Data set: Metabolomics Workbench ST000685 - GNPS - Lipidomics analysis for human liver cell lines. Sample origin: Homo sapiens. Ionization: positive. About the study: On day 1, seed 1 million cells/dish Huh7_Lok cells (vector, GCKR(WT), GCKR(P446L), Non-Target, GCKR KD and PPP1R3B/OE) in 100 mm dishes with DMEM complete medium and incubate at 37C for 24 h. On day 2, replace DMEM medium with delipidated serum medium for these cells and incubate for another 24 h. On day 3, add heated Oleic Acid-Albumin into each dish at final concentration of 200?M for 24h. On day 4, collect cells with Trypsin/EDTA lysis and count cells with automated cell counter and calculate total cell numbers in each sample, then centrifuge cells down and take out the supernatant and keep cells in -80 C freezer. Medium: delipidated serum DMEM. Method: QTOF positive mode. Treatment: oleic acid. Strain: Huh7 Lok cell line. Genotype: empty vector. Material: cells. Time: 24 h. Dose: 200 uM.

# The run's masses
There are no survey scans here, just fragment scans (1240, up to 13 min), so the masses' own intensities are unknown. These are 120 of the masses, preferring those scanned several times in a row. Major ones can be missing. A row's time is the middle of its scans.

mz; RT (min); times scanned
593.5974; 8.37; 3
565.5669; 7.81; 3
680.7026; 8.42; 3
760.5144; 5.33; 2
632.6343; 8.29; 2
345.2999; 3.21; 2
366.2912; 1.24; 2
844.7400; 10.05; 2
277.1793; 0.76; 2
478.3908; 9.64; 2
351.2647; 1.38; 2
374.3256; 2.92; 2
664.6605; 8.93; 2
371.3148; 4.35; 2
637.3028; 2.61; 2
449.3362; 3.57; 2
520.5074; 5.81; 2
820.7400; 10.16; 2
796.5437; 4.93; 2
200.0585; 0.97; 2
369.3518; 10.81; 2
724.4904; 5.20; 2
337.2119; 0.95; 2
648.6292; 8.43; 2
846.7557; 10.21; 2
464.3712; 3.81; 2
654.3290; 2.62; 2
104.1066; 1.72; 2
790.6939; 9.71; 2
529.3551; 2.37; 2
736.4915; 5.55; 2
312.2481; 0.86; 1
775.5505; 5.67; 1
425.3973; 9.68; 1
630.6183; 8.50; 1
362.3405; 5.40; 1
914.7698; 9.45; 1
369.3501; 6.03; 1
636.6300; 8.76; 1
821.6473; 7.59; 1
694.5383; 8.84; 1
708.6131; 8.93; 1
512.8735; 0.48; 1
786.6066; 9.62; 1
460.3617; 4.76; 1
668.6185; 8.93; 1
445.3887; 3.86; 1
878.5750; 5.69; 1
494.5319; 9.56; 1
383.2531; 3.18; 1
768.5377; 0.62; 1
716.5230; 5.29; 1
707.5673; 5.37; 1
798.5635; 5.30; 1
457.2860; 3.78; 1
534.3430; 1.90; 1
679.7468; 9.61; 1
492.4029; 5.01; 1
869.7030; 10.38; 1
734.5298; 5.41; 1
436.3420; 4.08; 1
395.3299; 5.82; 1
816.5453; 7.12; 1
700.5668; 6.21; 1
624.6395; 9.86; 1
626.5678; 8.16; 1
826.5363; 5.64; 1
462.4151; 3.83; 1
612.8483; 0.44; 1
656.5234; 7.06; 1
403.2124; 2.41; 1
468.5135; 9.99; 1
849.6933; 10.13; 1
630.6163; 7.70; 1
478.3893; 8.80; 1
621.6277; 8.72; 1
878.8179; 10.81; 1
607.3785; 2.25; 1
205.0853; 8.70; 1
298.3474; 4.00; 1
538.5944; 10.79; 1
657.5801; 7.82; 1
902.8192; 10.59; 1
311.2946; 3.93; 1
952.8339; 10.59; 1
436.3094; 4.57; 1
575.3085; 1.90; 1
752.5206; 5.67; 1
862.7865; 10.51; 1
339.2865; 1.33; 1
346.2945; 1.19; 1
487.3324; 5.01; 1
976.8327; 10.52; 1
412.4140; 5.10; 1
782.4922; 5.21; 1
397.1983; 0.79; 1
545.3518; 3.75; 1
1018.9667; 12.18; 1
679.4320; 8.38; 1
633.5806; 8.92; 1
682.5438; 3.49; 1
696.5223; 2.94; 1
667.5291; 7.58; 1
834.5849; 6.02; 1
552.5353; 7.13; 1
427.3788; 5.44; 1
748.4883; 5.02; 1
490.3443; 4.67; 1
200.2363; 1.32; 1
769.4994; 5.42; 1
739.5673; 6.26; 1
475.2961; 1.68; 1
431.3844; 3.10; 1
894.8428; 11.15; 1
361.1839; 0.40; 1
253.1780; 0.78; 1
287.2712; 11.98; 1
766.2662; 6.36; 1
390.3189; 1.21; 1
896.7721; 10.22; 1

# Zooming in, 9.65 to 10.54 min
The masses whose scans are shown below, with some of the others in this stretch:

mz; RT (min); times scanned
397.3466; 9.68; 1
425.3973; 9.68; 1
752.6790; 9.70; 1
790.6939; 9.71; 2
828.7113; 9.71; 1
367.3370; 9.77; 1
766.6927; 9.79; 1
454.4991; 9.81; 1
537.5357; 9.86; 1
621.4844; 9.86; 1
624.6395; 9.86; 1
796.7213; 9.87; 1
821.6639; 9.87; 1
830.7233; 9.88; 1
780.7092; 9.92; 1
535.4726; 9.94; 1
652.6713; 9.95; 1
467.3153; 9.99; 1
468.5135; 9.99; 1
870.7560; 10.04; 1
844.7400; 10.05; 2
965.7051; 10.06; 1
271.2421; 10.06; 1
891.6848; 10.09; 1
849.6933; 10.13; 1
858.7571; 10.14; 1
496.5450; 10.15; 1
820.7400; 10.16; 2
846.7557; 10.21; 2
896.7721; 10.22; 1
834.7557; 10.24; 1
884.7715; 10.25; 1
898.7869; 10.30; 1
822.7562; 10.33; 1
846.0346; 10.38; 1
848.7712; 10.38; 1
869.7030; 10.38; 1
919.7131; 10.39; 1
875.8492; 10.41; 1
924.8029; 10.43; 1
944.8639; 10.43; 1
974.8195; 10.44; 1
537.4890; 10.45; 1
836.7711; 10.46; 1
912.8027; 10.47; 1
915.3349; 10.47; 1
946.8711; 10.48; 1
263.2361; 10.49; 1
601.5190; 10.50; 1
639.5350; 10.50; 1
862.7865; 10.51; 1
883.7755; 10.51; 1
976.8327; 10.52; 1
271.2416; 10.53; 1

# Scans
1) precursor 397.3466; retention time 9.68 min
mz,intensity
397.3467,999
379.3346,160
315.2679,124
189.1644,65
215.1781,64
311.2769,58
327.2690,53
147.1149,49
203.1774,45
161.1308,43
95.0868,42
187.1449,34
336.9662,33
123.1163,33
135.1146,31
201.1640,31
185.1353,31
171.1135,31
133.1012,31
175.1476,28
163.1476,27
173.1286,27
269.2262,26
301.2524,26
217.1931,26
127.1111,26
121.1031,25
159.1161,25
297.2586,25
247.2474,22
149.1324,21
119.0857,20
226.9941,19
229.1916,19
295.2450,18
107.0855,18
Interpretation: Ion formula C28H45O+; adduct and structure open. (p = 1.00)

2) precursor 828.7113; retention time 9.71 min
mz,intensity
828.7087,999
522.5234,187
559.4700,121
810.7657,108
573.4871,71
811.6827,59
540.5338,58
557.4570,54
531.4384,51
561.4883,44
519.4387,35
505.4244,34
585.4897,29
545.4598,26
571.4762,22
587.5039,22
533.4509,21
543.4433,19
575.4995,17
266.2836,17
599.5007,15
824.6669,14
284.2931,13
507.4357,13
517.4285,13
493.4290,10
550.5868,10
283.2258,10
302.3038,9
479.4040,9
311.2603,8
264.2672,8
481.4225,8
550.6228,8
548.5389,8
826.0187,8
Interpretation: Ion formula C52H94NO6+; adduct and structure open. (p = 0.98) Class: Glycerolipids.

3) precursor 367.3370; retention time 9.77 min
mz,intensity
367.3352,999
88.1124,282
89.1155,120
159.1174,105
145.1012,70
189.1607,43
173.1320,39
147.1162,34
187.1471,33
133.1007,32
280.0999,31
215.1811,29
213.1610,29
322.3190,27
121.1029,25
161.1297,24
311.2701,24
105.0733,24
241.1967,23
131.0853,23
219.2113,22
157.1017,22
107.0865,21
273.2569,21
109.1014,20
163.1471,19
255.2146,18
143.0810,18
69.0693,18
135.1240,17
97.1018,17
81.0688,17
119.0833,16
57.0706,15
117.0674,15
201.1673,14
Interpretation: Low-mass fragments fit 159.1174 C12H15+, 145.1012 C11H13+, 133.1007 C10H13+, 131.0853 C10H11+, 88.1124 C5H14N+.

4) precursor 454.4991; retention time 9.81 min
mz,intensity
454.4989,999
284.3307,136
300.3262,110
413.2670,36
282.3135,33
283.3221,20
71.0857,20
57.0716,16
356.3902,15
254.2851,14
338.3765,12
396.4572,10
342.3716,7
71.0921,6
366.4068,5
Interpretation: C30H64NO+; most likely C30H64NO as [M]+. No structure assigned. (p = 0.74)

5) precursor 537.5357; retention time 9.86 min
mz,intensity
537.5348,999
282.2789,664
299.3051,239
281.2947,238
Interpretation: Tentatively N-[2-(hexadecanoylamino)ethyl]hexadecanamide, CCCCCCCCCCCCCCCC(=O)NCCNC(=O)CCCCCCCCCCCCCCC or a related isomer (C34H68N2O2, [M+H]+). (p = 0.51). Class: Fatty Acyls.
Chance of each structure for C34H68N2O2 [M+H]+:
  N-[2-(hexadecanoylamino)ethyl]hexadecanamide, CCCCCCCCCCCCCCCC(=O)NCCNC(=O)CCCCCCCCCCCCCCC, p=0.42
  2-hexyl-N-[2-(2-hexyldecanoylamino)ethyl]decanamide, CCCCCCCCC(CCCCCC)C(=O)NCCNC(=O)C(CCCCCC)CCCCCCCC, p=0.04
  other, p=0.54

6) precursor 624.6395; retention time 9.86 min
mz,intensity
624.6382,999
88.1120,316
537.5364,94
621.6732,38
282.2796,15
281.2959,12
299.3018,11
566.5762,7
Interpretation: Formula candidates: C44H82N+, score 0.15. Low-mass fragments fit 88.1120 C5H14N+.

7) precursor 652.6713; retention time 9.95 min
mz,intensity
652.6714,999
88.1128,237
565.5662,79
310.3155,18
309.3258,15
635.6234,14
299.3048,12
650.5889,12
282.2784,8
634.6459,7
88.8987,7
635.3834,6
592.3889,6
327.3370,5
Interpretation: Formula candidates: C46H86N+, score 0.26. Low-mass fragments fit 88.1128 C5H14N+.

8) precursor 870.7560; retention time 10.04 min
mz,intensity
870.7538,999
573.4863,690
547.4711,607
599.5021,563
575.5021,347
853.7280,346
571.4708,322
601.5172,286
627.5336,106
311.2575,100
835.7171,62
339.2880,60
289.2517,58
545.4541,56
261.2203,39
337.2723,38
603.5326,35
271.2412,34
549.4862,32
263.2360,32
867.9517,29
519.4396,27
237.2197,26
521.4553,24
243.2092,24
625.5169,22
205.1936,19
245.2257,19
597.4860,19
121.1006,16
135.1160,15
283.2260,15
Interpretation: triacylglycerol; TG 52:5; C55H96O6; [M+NH4]+.

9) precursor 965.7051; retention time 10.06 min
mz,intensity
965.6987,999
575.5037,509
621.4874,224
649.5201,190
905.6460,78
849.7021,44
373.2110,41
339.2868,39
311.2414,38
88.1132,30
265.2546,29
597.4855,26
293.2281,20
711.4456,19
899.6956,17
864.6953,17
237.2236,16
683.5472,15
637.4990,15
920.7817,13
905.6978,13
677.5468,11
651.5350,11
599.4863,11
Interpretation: Tentative composition C61H98KO6+.

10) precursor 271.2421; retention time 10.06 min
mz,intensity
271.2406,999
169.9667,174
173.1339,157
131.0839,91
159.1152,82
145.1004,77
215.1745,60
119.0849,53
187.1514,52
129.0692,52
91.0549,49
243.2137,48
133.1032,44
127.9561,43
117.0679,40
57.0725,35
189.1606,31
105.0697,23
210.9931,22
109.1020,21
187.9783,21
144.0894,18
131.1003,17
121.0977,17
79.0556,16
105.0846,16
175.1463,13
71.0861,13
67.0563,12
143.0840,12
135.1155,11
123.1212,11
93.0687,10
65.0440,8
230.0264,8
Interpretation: Tentative composition C20H31+. This ion alone may not settle the call.

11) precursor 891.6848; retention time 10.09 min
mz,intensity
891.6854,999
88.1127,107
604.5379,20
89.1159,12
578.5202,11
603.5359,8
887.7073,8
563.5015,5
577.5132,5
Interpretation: Elutes with scan 8, and together they fit one molecule, C55H96O6, as [M+NH4]+ there and [M+K]+ here. So this ion is probably C55H96KO6+.

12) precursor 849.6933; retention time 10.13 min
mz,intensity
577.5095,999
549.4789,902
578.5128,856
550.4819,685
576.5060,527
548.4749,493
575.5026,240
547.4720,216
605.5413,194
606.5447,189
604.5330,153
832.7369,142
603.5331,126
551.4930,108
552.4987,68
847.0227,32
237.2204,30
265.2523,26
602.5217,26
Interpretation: Ion formula C53H94NaO6+; adduct and structure open. This ion alone may not settle the call.

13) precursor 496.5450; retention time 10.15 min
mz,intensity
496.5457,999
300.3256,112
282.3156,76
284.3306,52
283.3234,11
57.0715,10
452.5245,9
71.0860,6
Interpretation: C33H70NO+; most likely C33H70NO as [M]+. No structure assigned. (p = 0.86).
Chance of each structure for C33H70NO [M]+:
  CCCCCCCCCCCCCCCC[N+](C)(CCO)CCCCCCCCCCCCCC (in silico), p=0.15
  3-hydroxybutyl-methyl-di(tetradecyl)azanium, CCCCCCCCCCCCCC[N+](C)(CCCCCCCCCCCCCC)CCC(C)O, p=0.05
  CCCCCCCCCCCCCCCC[N+](C)(CCCCCCCCCCCCCC)C(C)O (in silico), p=0.04
  other, p=0.76

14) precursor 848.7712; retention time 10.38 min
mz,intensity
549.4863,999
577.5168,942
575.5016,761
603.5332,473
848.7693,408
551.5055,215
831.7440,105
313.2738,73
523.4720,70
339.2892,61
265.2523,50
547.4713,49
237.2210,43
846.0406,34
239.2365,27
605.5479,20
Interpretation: triacylglycerol; TG 50:2; C53H98O6; [M+NH4]+. Only the total of carbons and double bonds is known.

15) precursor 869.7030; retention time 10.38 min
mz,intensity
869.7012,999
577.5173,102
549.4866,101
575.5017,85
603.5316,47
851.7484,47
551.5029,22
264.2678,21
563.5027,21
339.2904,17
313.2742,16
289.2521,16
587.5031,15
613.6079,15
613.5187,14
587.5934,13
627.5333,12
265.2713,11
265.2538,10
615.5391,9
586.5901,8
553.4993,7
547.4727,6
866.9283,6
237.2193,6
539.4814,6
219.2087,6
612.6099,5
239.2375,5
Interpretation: Appears at about the same time as scan 14, and the two masses fit one molecule, C53H98O6, as [M+NH4]+ there and [M+K]+ here. The ion is then C53H98KO6+.

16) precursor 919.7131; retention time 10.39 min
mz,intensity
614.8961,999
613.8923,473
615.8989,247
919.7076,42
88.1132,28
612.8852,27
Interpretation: Tentative composition C57H100KO6+. This ion alone may not settle the call. Some main peaks are unassigned, so the spectrum may be mixed.

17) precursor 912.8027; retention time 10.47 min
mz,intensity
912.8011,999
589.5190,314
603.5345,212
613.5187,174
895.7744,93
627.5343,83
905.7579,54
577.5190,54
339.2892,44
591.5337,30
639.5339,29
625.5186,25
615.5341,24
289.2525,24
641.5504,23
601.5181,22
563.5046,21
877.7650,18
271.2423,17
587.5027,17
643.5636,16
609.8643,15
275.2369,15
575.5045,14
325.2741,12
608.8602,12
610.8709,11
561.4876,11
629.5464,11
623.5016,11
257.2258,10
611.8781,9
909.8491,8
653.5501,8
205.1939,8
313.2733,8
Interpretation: Level 3: TG 55:5 | C58H102O6 | [M+NH4]+. Only the total of carbons and double bonds is known.

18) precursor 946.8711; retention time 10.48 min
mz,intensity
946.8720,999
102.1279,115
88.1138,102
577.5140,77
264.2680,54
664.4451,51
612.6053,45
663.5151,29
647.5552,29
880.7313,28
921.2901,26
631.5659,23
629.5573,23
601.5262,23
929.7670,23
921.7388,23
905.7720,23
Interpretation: Tentative composition C60H116NO6+. A better scan would help confirm this. (p = 0.79)

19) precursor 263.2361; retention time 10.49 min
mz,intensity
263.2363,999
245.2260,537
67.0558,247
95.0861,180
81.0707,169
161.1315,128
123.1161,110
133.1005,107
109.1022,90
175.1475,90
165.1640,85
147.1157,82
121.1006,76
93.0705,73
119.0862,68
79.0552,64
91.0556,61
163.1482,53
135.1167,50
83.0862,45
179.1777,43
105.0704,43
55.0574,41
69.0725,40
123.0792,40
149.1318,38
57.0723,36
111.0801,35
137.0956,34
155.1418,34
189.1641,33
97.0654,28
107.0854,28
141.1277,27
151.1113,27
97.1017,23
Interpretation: Ion formula C18H31O+; adduct and structure open. (p = 1.00) Class: Fatty Acyls.

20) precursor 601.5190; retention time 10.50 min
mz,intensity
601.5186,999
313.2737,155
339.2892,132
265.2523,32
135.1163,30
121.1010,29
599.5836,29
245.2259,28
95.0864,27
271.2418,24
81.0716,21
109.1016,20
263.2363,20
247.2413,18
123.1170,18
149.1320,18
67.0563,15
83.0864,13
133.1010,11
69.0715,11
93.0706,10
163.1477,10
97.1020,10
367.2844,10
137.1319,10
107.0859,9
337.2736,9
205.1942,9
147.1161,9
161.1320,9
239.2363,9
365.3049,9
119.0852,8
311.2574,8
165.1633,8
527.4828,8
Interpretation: C39H69O4+; most likely C39H70O5 as [M+H-H2O]+. No structure assigned. (p = 0.76)

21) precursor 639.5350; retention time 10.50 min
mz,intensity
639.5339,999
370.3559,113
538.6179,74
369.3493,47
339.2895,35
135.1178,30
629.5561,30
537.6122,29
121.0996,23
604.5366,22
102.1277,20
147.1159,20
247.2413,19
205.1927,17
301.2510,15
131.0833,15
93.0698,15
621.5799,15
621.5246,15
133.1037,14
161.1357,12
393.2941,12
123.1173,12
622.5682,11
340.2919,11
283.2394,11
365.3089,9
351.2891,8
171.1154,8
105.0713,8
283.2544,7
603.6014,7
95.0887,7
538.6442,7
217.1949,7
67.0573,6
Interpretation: Tentative composition C42H71O4+. (p = 0.52)

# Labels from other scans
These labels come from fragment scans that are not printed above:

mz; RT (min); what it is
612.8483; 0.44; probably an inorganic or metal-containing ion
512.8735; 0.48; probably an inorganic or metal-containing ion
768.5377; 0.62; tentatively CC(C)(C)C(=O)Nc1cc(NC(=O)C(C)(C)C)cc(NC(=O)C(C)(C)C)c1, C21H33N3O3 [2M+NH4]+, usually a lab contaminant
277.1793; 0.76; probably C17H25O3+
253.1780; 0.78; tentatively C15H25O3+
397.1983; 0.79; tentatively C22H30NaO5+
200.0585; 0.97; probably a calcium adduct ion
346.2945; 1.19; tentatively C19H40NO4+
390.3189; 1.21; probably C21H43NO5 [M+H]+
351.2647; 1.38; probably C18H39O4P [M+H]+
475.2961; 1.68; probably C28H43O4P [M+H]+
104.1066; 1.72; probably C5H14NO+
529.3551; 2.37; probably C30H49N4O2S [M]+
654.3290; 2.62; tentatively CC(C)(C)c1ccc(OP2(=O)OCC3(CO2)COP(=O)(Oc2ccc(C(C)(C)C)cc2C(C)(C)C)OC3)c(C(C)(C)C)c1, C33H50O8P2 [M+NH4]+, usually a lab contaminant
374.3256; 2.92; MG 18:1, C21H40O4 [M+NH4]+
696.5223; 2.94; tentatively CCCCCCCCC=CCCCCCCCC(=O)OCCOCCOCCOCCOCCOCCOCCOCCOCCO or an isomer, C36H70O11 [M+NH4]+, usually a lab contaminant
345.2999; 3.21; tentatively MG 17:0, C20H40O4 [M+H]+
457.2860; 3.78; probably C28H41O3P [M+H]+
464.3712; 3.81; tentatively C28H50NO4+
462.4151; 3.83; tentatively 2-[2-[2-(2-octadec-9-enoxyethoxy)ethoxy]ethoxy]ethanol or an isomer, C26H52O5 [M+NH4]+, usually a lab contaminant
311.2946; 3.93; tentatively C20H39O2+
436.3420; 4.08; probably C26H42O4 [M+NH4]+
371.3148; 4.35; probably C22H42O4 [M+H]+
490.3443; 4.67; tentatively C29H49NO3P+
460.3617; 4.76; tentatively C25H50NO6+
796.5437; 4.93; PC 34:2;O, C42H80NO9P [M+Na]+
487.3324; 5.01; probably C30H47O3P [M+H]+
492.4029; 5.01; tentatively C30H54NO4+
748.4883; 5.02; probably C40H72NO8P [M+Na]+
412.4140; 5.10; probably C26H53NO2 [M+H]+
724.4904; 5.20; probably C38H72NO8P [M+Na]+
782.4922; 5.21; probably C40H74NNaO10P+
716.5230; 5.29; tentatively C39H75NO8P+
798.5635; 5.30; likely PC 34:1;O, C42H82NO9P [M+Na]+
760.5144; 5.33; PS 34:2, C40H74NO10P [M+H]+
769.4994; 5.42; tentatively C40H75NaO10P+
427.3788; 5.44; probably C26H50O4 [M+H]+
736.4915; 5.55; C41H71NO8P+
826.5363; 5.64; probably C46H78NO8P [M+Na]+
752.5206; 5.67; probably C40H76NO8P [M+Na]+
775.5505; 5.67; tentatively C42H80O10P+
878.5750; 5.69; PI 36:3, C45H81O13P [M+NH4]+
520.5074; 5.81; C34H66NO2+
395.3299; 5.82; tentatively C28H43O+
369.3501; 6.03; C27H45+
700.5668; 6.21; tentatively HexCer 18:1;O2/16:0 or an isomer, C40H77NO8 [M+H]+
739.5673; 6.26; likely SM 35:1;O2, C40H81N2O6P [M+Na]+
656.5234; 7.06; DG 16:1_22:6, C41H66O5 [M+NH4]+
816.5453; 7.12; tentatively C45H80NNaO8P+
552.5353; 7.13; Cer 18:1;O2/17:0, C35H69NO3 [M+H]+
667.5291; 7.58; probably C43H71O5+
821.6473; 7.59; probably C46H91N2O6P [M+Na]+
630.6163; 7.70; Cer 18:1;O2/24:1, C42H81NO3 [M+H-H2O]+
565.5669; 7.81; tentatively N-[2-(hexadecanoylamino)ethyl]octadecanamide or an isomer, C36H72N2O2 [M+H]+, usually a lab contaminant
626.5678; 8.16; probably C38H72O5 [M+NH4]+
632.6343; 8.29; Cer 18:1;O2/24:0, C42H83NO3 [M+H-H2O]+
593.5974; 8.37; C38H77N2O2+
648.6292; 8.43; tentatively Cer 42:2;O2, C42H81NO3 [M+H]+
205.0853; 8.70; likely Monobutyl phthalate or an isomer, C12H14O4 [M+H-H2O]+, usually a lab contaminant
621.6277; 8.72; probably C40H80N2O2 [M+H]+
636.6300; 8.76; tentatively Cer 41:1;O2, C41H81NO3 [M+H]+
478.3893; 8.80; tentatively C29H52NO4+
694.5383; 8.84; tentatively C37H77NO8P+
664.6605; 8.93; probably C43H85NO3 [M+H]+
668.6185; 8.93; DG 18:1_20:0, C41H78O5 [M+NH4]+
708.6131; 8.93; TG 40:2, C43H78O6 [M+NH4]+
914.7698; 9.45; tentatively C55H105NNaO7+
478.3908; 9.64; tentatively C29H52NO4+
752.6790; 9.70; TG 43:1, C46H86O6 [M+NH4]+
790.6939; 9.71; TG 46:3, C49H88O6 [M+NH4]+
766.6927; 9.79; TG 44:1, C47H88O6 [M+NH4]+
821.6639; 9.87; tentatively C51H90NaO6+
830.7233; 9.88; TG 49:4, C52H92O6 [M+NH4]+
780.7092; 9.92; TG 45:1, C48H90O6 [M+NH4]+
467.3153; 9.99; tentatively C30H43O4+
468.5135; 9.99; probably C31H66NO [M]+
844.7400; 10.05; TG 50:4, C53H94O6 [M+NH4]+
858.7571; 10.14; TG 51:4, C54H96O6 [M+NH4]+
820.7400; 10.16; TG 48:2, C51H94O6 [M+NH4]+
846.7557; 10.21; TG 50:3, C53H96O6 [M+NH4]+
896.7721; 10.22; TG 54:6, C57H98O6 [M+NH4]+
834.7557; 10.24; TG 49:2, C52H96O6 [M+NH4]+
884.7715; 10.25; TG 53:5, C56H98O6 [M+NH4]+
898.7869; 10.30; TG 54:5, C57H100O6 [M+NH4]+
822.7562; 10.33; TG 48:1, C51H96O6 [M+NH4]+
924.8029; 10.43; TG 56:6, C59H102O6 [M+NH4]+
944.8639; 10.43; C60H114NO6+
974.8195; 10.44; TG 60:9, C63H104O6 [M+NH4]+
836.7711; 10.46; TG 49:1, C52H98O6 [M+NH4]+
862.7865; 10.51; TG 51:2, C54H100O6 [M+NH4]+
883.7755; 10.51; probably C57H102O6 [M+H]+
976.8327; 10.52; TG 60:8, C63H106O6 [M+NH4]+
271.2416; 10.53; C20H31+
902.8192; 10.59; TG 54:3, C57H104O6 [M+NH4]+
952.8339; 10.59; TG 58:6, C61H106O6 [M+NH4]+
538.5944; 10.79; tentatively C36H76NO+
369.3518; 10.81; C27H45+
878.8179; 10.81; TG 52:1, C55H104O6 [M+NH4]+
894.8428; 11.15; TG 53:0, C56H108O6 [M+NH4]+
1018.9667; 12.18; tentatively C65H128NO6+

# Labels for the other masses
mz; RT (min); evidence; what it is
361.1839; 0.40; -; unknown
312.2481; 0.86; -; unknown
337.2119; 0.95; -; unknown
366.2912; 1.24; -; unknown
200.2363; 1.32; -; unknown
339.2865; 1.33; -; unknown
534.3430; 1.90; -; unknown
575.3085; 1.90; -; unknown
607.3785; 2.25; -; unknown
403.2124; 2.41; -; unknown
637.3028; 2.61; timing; probably [M+H]+ of the molecule that gives 654.3290 (C33H50O8P2), usually a lab contaminant
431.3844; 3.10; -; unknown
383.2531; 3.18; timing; probably [M+K]+ of the molecule that gives 345.2999 (tentatively MG 17:0)
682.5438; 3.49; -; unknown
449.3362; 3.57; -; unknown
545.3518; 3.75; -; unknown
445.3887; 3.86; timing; probably [M+H]+ of the molecule that gives 462.4151 (C26H52O5), usually a lab contaminant
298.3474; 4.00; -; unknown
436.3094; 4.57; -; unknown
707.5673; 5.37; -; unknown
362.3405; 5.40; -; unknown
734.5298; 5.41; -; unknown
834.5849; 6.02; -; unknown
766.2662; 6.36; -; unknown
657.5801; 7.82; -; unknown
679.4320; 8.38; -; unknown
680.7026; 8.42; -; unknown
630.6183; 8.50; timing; probably [M+H-H2O]+ of the molecule that gives 648.6292 (tentatively Cer 42:2;O2)
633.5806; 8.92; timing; probably [M+H-H2O]+ of the molecule that gives 668.6185 (DG 18:1_20:0)
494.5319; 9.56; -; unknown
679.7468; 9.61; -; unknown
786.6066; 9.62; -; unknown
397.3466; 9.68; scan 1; C28H45O+
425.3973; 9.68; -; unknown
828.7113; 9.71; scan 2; C52H94NO6+
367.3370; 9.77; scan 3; unknown
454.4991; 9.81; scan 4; probably C30H64NO [M]+
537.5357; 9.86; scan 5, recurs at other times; tentatively N-[2-(hexadecanoylamino)ethyl]hexadecanamide or an isomer, C34H68N2O2 [M+H]+, usually a lab contaminant (perhaps background, or a peak's tail)
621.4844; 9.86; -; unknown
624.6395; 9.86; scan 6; unknown
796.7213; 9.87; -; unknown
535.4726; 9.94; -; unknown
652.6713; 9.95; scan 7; unknown
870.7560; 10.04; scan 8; TG 52:5, C55H96O6 [M+NH4]+
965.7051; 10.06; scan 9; tentatively C61H98KO6+
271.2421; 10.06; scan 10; tentatively C20H31+
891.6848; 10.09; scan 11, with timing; probably [M+K]+ of the molecule that gives 870.7560 (TG 52:5)
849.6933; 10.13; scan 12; probably C53H94NaO6+
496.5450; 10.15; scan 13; probably C33H70NO [M]+
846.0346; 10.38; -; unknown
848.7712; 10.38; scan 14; TG 50:2, C53H98O6 [M+NH4]+
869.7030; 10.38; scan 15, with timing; probably [M+K]+ of the molecule that gives 848.7712 (TG 50:2)
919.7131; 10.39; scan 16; tentatively C57H100KO6+ (the spectrum may be mixed)
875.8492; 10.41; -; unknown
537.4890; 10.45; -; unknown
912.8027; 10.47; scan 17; TG 55:5, C58H102O6 [M+NH4]+
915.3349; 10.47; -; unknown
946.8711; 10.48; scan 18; tentatively C60H116NO6+
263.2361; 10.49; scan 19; C18H31O+
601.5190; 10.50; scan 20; probably C39H70O5 [M+H-H2O]+
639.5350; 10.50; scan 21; tentatively C42H71O4+
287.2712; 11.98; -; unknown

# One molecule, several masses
- At 2.62 min, 2 masses probably come from one molecule, tentatively CC(C)(C)c1ccc(OP2(=O)OCC3(CO2)COP(=O)(Oc2ccc(C(C)(C)C)cc2C(C)(C)C)OC3)c(C(C)(C)C)c1 (C33H50O8P2), usually a lab contaminant: 654.3290 [M+NH4]+ and 637.3028 [M+H]+.
- At 3.21 min, 2 masses probably come from one molecule, tentatively MG 17:0 (C20H40O4): 345.2999 [M+H]+ and 383.2531 [M+K]+.
- At 3.83 min, 2 masses probably come from one molecule, tentatively 2-[2-[2-(2-octadec-9-enoxyethoxy)ethoxy]ethoxy]ethanol or an isomer (C26H52O5), usually a lab contaminant: 462.4151 [M+NH4]+ and 445.3887 [M+H]+.
- At 8.43 min, 2 masses probably come from one molecule, tentatively Cer 42:2;O2 (C42H81NO3): 648.6292 [M+H]+ and 630.6183 [M+H-H2O]+.
- At 8.93 min, 2 masses probably come from one molecule, DG 18:1_20:0 (C41H78O5): 668.6185 [M+NH4]+ and 633.5806 [M+H-H2O]+.
- At 10.04 min, 2 masses probably come from one molecule, TG 52:5 (C55H96O6): 870.7560 [M+NH4]+ and 891.6848 [M+K]+.
- At 10.38 min, 2 masses probably come from one molecule, TG 50:2 (C53H98O6): 848.7712 [M+NH4]+ and 869.7030 [M+K]+.